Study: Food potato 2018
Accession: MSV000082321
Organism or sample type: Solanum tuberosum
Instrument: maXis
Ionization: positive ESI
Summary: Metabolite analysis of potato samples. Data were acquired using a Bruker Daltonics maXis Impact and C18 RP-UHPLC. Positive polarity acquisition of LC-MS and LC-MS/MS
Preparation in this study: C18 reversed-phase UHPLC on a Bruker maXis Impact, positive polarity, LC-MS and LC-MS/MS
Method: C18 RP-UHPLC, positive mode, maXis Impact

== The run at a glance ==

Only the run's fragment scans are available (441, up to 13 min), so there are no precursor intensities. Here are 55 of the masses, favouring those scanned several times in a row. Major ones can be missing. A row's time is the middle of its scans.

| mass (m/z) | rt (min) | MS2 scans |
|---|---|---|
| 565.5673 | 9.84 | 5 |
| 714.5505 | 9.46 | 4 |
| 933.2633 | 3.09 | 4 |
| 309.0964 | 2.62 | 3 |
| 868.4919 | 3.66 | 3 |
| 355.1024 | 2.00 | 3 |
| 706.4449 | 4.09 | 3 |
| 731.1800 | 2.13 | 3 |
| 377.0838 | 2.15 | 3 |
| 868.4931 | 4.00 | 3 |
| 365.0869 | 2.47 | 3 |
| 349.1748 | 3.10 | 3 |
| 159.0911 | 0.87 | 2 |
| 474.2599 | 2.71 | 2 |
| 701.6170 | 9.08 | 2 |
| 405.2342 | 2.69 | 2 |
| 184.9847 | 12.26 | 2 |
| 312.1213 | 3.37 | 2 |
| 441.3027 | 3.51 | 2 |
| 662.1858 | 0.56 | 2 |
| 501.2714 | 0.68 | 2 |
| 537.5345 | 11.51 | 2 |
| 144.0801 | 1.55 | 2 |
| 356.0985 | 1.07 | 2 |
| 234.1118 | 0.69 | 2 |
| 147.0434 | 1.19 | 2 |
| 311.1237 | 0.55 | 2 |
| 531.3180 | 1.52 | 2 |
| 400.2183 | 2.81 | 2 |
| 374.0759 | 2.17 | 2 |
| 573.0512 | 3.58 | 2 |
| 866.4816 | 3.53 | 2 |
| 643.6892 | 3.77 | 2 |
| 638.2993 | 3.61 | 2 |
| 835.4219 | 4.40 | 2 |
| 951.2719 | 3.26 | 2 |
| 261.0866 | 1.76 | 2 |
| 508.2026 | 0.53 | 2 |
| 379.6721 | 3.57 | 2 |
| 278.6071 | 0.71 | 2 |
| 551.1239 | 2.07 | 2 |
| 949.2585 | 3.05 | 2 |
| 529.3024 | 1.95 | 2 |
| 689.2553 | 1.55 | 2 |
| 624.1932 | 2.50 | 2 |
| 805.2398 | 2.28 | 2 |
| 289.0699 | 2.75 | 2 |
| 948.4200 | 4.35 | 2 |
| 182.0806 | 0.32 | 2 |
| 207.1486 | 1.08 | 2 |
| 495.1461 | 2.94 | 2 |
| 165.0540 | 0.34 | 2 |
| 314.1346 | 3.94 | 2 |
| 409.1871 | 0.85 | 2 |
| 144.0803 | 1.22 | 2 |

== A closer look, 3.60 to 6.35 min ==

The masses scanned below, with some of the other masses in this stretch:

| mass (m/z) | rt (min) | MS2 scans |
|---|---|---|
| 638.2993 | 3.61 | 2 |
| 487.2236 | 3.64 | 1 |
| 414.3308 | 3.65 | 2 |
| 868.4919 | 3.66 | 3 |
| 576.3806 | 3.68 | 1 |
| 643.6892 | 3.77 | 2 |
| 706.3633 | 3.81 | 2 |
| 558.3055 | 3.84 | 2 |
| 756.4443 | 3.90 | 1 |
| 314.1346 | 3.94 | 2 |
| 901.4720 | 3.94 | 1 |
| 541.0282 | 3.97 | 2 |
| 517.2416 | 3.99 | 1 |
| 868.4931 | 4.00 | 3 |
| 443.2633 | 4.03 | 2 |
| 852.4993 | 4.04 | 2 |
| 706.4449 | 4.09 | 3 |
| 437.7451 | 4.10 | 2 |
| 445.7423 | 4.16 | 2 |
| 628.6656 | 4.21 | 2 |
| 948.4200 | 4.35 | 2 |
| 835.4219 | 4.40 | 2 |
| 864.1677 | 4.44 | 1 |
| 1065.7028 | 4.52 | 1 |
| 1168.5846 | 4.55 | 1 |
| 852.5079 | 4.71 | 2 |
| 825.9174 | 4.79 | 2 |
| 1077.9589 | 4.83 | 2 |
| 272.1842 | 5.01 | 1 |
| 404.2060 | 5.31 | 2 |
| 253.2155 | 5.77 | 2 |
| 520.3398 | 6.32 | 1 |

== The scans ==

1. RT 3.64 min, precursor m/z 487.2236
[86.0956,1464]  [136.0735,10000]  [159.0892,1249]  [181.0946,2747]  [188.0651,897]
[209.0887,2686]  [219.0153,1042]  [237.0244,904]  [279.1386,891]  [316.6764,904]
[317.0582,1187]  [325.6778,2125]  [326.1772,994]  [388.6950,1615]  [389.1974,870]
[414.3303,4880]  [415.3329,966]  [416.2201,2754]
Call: Low-mass fragments fit 86.0956 C5H12N+.

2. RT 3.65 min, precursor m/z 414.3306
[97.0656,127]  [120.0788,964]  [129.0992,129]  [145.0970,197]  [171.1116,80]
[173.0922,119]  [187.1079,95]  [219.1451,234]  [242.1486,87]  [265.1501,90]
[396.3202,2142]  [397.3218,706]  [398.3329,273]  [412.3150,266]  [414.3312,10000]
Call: Mass differences fit H2O to 396.3202. Low-mass fragments fit 97.0656 C6H9O+.

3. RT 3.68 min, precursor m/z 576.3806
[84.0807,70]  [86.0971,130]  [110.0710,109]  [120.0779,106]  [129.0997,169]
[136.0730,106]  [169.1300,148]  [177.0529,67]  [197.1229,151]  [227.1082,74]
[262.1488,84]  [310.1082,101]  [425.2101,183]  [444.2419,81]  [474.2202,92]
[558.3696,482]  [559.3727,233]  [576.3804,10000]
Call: Mass differences fit H2O to 558.3696. Low-mass fragments fit 86.0971 C5H12N+, 84.0807 C5H10N+.

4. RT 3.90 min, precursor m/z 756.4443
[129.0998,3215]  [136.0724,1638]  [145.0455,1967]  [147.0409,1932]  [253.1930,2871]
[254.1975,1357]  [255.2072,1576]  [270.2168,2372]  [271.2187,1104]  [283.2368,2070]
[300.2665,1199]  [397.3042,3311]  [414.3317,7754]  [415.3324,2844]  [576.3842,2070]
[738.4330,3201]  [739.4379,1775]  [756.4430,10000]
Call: Best formula C39H58FN7O7 as [M+H]+; not identified further.
Assigned peaks: 756.4430: C39H59FN7O7+ precursor | 738.4330: C39H57FN7O6+ | 283.2368: C16H31N2O2+ | 270.2168: C14H28N3O2+ | 255.2072: C14H27N2O2+

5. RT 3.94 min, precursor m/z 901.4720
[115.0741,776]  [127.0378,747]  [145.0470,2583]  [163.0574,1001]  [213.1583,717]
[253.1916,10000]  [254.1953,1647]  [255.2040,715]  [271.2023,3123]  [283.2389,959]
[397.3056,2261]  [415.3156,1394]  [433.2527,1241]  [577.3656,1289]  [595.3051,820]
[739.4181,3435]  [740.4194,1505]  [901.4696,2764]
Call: Mass differences fit C6H10O5 to 739.4181, C12H20O10 to 577.3656.

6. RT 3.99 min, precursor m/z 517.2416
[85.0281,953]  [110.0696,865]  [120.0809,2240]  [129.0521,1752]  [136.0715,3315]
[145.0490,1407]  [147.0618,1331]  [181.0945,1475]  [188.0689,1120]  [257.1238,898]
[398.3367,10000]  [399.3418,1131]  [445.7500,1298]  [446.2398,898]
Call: Low-mass fragments fit 120.0809 C8H10N+, 85.0281 C4H5O2+.

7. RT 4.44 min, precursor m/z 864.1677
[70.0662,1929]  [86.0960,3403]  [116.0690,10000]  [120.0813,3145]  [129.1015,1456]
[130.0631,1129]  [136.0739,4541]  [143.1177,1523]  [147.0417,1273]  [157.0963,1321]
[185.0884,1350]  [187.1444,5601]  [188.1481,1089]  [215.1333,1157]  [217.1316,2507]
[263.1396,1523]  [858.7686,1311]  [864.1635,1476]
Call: Low-mass fragments fit 120.0813 C8H10N+, 116.0690 C5H10NO2+, 86.0960 C5H12N+, 70.0662 C4H8N+.

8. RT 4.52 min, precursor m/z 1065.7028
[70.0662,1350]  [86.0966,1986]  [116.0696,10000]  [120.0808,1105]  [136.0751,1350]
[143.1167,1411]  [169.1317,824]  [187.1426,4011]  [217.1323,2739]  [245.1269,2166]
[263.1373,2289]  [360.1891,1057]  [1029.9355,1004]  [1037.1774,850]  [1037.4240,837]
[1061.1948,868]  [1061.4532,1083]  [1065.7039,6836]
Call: Low-mass fragments fit 120.0808 C8H10N+, 116.0696 C5H10NO2+, 86.0966 C5H12N+, 70.0662 C4H8N+.

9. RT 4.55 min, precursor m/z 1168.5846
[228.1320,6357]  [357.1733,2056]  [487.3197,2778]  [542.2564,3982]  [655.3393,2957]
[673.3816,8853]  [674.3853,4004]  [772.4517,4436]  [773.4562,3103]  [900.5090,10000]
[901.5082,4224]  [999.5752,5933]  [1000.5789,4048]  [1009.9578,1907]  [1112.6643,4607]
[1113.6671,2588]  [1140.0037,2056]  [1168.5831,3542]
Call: Unassigned.

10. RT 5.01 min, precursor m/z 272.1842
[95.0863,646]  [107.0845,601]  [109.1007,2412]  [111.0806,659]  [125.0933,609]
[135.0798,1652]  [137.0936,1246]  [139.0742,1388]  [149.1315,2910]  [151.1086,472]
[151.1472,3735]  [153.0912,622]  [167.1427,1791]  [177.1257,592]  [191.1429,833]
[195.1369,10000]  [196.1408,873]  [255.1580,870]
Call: C14H26NO4+; most likely C14H22O4 as [M+NH4]+. No structure assigned. (p = 0.98).
Assigned peaks: 255.1580: C14H23O4+ | 195.1369: C12H19O2+ | 191.1429: C13H19O+ | 177.1257: C12H17O+ | 167.1427: C11H19O+ | 153.0912: C9H13O2+ | 151.1472: C11H19+ | 149.1315: C11H17+ | 139.0742: C8H11O2+ | 135.0798: C9H11O+ | 111.0806: C7H11O+ | 109.1007: C8H13+ | 107.0845: C8H11+ | 95.0863: C7H11+

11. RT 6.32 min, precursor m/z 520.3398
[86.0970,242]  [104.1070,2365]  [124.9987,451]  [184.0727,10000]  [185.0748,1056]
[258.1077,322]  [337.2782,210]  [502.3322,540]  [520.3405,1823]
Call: LPC 18:2, C26H50NO7P, [M+H]+; lysophosphatidylcholine by its class-specific fragments. Double-bond position and branching are not determined.
Assigned peaks: 520.3405: C26H51NO7P+ precursor | 184.0727: C5H15NO4P+ | 124.9987: C2H6O4P+ | 104.1070: C5H14NO+

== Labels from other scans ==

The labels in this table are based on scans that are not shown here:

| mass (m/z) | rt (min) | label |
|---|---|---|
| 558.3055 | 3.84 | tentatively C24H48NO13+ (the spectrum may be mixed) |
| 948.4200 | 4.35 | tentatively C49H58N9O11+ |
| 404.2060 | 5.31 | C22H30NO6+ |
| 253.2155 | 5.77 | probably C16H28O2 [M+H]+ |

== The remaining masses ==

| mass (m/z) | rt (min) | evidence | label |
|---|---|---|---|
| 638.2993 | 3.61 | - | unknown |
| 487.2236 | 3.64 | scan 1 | unknown |
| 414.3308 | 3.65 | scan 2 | unknown |
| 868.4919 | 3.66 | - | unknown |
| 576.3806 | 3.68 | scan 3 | unknown |
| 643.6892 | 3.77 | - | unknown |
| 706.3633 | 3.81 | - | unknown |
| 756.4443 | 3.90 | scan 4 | probably C39H58FN7O7 [M+H]+ |
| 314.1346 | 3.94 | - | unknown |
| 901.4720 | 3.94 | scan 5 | unknown |
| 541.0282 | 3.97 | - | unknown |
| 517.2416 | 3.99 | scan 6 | unknown |
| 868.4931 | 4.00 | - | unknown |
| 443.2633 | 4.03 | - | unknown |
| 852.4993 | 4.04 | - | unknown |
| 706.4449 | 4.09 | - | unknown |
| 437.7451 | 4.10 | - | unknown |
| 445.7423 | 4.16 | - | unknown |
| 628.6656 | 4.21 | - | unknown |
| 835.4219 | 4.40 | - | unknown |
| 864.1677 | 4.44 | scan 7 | unknown |
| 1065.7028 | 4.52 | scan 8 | unknown |
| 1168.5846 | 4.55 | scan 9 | unknown |
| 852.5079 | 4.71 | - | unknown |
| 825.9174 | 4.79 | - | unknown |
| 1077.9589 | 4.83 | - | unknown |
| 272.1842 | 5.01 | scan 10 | probably C14H22O4 [M+NH4]+ |
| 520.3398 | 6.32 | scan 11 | LPC 18:2, C26H50NO7P [M+H]+ |